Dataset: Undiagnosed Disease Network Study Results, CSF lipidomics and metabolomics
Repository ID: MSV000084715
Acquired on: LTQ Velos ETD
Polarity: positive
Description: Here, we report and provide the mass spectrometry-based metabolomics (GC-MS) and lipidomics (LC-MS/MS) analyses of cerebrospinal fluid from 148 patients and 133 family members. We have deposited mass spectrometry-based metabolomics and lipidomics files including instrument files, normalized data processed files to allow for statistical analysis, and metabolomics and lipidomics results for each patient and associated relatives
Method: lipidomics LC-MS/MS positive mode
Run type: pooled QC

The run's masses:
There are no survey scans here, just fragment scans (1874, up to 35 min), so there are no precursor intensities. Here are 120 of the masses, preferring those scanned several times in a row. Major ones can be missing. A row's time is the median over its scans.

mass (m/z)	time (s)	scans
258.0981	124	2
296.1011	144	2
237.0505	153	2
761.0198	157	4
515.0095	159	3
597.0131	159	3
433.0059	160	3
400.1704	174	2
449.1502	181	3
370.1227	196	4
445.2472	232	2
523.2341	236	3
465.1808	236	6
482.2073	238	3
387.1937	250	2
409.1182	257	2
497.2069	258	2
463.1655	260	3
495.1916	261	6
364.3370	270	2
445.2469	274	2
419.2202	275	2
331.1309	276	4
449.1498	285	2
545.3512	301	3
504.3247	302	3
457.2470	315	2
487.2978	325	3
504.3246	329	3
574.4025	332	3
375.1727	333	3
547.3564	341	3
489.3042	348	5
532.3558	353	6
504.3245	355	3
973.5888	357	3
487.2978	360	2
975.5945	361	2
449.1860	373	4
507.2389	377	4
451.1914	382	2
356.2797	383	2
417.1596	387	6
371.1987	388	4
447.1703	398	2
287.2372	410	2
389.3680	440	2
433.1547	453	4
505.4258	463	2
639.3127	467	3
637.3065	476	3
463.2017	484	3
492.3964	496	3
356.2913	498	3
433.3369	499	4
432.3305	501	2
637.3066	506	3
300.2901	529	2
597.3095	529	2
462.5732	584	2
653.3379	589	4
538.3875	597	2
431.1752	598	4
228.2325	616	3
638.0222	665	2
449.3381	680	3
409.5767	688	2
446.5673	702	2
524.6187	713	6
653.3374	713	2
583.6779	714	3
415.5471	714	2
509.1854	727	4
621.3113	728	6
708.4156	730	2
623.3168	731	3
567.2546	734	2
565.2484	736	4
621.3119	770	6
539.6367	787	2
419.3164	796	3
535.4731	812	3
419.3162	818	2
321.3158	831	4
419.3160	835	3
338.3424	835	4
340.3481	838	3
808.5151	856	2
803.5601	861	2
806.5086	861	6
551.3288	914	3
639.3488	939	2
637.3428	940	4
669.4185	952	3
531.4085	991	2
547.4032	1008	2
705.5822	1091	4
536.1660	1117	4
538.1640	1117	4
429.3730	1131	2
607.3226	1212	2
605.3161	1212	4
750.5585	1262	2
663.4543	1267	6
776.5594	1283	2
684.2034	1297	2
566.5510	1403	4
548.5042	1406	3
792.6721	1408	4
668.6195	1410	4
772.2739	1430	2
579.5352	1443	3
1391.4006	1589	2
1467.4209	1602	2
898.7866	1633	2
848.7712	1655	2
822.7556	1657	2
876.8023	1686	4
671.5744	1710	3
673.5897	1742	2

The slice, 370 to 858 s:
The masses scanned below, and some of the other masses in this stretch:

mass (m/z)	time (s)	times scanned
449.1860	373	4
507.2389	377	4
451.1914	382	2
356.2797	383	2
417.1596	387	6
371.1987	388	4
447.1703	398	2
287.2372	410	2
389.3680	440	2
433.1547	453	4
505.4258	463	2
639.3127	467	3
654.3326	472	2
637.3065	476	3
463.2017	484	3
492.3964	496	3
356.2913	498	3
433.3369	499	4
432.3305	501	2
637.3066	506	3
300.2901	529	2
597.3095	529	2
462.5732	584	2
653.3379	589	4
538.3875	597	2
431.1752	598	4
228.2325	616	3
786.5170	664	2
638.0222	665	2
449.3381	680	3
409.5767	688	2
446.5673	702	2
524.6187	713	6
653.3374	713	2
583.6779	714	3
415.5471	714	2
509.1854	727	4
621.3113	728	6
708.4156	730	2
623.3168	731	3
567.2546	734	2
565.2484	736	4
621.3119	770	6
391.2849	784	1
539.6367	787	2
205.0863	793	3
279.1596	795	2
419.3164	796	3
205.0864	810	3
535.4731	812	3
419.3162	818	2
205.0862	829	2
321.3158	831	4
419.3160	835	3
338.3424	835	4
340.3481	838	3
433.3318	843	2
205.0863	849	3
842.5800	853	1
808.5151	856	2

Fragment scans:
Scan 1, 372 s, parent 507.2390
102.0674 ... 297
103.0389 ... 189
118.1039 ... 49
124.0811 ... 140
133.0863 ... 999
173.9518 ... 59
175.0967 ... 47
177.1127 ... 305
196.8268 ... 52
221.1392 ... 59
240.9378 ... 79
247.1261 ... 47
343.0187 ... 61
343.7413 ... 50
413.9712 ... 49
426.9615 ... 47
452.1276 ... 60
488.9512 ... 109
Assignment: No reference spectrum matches. Ranked ion formulas (unconfirmed): C30H35O7+ 0.45. Low-mass fragments fit 133.0863 C6H13O3+, 103.0389 C4H7O3+. Possible markers: 133.0863 (polyethylene glycol unit).

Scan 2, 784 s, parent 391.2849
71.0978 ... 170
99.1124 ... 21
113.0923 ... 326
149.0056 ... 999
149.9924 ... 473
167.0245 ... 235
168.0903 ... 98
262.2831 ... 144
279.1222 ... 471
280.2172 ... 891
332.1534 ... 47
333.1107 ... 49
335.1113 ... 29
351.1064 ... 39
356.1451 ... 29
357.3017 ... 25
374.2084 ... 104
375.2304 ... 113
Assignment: Tentative composition C24H39O4+. This scan alone may not settle the call. Some main peaks are unassigned, so the spectrum may be mixed.

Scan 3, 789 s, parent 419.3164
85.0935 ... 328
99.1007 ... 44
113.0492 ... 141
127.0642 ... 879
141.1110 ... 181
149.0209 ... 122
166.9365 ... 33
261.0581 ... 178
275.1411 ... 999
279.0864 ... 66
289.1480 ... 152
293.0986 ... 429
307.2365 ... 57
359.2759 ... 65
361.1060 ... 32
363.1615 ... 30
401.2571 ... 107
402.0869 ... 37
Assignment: Tentative composition C26H43O4+. This scan alone may not settle the call. Some main peaks are unassigned, so the spectrum may be mixed.

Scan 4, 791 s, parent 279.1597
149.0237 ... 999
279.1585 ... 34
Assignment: C16H23O4+; most likely C16H22O4 as [M+H]+. No structure assigned. (p = 0.90). Likely class: Benzene and substituted derivatives.
Structure candidates for C16H22O4 [M+H]+, most likely first: Dibutyl phthalate, CCCCOC(=O)c1ccccc1C(=O)OCCCC, p=0.35; Octyl hydrogen phthalate, CCCCCCCCOC(=O)c1ccccc1C(=O)O, p=0.07; Diisobutyl phthalate, CC(C)COC(=O)c1ccccc1C(=O)OCC(C)C, p=0.06; something else, p=0.52
Annotated peaks: 149.0237 C8H5O3+; 279.1585 C16H23O4+ precursor

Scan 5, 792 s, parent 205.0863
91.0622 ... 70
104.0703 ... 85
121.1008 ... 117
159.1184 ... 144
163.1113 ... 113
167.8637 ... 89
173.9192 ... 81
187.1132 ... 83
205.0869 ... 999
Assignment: Tentative composition C12H13O3+. This scan alone may not settle the call.

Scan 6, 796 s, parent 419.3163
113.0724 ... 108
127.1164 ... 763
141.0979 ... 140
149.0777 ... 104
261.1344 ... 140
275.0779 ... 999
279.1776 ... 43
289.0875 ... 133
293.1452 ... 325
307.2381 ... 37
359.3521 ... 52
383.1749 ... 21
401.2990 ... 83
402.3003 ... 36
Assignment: Composition C26H43O4+; not identified further. This scan alone may not settle the call. Some main peaks are unassigned, so the spectrum may be mixed.

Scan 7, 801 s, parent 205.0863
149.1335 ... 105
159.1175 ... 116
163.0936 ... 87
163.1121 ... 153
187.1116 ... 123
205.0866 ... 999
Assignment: Tentative composition C12H13O3+. This scan alone may not settle the call.

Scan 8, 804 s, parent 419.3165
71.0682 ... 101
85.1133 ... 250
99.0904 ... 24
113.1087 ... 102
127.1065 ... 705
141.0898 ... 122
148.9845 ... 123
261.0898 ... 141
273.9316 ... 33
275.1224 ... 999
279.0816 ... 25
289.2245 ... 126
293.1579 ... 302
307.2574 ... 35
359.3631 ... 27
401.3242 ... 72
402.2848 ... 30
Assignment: Tentative composition C26H43O4+. This scan alone may not settle the call. Some main peaks are unassigned, so the spectrum may be mixed.

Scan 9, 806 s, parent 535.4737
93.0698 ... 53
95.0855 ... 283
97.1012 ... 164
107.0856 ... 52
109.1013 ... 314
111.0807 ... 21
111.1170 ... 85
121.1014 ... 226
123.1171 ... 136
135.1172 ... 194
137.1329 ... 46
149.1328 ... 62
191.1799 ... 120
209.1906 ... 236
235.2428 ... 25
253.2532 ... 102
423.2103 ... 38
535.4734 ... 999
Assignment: Tentative composition C34H63O4+.
Annotated peaks: 93.0698 C7H9+; 95.0855 C7H11+; 97.1012 C7H13+; 107.0856 C8H11+; 109.1013 C8H13+; 111.0807 C7H11O+; 111.1170 C8H15+; 121.1014 C9H13+; 123.1171 C9H15+; 135.1172 C10H15+; 137.1329 C10H17+; 149.1328 C11H17+; 191.1799 C14H23+; 209.1906 C14H25O+; 235.2428 C17H31+; 253.2532 C17H33O+; 535.4734 C34H63O4+ precursor

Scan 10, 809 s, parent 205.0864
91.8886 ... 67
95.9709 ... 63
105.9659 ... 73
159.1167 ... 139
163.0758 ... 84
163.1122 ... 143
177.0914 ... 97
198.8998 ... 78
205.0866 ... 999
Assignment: Composition C12H13O3+; not identified further. This scan alone may not settle the call.

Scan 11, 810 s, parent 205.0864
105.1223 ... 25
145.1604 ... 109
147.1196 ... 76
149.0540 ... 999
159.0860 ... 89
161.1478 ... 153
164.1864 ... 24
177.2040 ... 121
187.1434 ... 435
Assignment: Tentative composition C12H13O3+. This scan alone may not settle the call. Some main peaks are unassigned, so the spectrum may be mixed.

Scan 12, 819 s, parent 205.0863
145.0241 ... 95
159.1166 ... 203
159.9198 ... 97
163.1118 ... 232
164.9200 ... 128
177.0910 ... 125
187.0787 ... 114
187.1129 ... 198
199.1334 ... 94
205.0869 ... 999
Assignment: Composition C12H13O3+; not identified further. This scan alone may not settle the call.

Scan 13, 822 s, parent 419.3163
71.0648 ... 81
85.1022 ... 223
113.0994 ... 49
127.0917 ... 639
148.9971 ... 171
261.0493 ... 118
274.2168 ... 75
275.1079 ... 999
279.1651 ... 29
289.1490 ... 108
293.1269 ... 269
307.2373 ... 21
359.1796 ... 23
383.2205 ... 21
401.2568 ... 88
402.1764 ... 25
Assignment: Tentative composition C26H43O4+. Some main peaks are unassigned, so the spectrum may be mixed.

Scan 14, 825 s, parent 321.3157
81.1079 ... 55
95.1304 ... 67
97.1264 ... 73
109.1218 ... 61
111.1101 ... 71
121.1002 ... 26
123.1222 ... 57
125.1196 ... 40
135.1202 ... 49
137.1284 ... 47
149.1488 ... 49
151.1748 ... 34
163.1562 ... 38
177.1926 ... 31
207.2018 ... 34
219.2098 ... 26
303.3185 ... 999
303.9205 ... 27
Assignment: Tentative composition C22H41O+. This ion alone may not settle the call. Some main peaks are unassigned, so the spectrum may be mixed.

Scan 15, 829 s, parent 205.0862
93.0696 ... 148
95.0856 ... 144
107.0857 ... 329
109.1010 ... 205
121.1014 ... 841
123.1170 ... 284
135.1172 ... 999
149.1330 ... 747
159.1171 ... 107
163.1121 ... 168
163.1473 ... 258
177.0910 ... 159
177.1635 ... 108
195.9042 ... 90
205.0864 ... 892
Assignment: Composition C12H13O3+; not identified further.

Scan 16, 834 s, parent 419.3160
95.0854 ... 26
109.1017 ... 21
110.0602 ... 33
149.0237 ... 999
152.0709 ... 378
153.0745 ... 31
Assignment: C26H43O4+; most likely C26H42O4 as [M+H]+. No structure assigned. (p = 0.88). Likely class: Benzene and substituted derivatives.
Structure candidates for C26H42O4 [M+H]+, most likely first: Diisononyl phthalate, CC(C)CCCCCCOC(=O)c1ccccc1C(=O)OCCCCCCC(C)C, p=0.21; Octyl decyl phthalate, CCCCCCCCCCOC(=O)c1ccccc1C(=O)OCCCCCCCC, p=0.05; 1-O-dodecyl 2-O-(4-methylpentyl) benzene-1,2-dicarboxylate, CCCCCCCCCCCCOC(=O)c1ccccc1C(=O)OCCCC(C)C, p=0.04; Dinonyl phthalate, CCCCCCCCCOC(=O)c1ccccc1C(=O)OCCCCCCCCC, p=0.03; something else, p=0.67
Annotated peaks: 149.0237 C8H5O3+

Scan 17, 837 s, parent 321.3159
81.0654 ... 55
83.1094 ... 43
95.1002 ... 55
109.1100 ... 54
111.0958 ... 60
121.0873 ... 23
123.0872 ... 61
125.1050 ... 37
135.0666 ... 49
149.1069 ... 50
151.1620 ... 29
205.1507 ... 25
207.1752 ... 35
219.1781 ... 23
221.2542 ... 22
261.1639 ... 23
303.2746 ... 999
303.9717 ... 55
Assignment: Composition C22H41O+; not identified further. This scan alone may not settle the call. Some main peaks are unassigned, so the spectrum may be mixed.

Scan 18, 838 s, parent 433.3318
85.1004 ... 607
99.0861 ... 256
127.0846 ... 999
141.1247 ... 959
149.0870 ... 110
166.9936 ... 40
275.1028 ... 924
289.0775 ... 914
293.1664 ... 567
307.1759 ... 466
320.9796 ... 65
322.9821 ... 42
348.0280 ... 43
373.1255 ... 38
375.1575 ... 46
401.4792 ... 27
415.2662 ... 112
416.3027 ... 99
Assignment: Tentative composition C27H45O4+. This scan alone may not settle the call. Some main peaks are unassigned, so the spectrum may be mixed.

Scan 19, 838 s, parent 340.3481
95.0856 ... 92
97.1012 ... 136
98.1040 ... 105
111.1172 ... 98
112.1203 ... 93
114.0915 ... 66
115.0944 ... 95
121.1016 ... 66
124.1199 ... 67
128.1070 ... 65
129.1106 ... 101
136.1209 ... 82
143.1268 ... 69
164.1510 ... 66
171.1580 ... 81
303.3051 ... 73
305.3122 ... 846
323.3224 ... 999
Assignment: Tentative composition C22H44NO+. What was isolated is the M+2 isotope of that ion.

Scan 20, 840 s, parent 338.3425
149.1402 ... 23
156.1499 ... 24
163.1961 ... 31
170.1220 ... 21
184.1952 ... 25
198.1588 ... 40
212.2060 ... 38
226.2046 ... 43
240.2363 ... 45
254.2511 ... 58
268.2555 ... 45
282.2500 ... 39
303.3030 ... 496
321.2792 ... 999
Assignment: Composition C22H44NO+; not identified further. This scan alone may not settle the call. Some main peaks are unassigned, so the spectrum may be mixed.

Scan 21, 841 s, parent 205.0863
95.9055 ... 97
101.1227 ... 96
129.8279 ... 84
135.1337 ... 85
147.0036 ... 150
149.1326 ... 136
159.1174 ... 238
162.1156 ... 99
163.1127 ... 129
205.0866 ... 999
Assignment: Tentative composition C12H13O3+. This scan alone may not settle the call.

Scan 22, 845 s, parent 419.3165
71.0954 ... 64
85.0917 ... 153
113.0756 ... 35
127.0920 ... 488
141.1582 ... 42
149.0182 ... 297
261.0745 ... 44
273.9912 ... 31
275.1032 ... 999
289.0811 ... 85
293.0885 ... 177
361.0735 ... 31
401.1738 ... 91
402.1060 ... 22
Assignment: Tentative composition C26H43O4+. This scan alone may not settle the call. Some main peaks are unassigned, so the spectrum may be mixed.

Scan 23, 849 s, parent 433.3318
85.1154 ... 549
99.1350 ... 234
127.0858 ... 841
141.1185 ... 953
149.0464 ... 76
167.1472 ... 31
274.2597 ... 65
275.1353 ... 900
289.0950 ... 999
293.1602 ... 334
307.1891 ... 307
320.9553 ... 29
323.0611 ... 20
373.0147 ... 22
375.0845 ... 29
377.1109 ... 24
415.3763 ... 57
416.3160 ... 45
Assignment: Tentative composition C27H45O4+. This scan alone may not settle the call. Some main peaks are unassigned, so the spectrum may be mixed.

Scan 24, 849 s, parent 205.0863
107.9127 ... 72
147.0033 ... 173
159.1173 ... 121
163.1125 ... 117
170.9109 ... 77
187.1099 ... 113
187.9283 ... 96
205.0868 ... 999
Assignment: Composition C12H13O3+; not identified further. This scan alone may not settle the call.

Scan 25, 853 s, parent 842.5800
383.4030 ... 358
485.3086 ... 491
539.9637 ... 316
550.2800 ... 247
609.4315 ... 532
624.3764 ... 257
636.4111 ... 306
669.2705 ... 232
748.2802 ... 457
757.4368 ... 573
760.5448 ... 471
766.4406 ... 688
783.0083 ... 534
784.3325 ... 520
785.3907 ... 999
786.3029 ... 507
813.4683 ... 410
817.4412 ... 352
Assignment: Tentative composition C50H76N5O6+. This ion alone may not settle the call.

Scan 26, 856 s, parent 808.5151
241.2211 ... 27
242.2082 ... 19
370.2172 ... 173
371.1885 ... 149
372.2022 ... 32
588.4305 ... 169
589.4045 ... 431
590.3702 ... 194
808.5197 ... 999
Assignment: Tentative composition C48H69N3NaO6+. What was isolated is the M+2 isotope of that ion. (p = 0.72)

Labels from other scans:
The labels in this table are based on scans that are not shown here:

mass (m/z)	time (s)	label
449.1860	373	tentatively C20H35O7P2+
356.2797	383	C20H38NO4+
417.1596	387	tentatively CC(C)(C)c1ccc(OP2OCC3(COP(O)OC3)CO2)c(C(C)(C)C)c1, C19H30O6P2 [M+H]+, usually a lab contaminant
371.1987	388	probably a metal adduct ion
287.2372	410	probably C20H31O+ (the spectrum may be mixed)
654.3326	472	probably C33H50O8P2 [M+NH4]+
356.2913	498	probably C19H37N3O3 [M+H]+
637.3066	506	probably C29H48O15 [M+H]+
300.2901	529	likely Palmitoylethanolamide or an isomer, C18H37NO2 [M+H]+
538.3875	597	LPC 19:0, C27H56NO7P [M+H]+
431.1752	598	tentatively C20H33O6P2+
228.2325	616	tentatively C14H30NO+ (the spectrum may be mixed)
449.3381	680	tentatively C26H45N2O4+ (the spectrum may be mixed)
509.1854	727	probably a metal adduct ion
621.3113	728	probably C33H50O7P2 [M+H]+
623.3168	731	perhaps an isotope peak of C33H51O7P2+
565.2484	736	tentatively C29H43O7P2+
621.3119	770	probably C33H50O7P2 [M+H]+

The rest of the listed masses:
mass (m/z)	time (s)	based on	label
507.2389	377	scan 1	unlabelled
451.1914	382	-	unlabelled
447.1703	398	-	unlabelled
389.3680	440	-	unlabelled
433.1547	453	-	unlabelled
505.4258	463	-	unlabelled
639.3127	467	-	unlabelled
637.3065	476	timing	probably [M+H]+ of the molecule that gives 654.3326 (C33H50O8P2)
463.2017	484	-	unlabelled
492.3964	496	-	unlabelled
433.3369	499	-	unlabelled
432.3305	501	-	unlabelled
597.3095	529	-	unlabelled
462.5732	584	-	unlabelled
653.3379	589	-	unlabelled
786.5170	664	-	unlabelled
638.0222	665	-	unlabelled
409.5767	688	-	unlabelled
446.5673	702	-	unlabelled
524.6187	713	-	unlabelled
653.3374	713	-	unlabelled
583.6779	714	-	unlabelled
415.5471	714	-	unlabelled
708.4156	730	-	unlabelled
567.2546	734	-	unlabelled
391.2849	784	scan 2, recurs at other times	tentatively C24H39O4+ (the spectrum may be mixed) (perhaps background, or a peak's tail)
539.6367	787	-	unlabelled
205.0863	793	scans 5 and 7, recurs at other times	tentatively C12H13O3+ (perhaps background, or a peak's tail)
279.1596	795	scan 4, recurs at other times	probably C16H22O4 [M+H]+ (perhaps background, or a peak's tail)
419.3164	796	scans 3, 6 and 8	tentatively C26H43O4+ (the spectrum may be mixed)
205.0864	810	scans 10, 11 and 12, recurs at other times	probably C12H13O3+ (perhaps background, or a peak's tail)
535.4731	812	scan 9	tentatively C34H63O4+
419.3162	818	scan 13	tentatively C26H43O4+ (the spectrum may be mixed)
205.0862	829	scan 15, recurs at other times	probably C12H13O3+ (perhaps background, or a peak's tail)
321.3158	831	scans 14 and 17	tentatively C22H41O+ (the spectrum may be mixed)
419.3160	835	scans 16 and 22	probably C26H42O4 [M+H]+
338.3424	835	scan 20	probably C22H44NO+ (the spectrum may be mixed)
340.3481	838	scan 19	perhaps an isotope peak of C22H44NO+
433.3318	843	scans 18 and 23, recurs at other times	tentatively C27H45O4+ (the spectrum may be mixed) (perhaps background, or a peak's tail)
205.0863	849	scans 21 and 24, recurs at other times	tentatively C12H13O3+ (perhaps background, or a peak's tail)
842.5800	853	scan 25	tentatively C50H76N5O6+
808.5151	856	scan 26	perhaps an isotope peak of C48H69N3NaO6+

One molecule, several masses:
- At 472 s, 2 masses probably come from one molecule, C33H50O8P2: 654.3326 [M+NH4]+ and 637.3065 [M+H]+.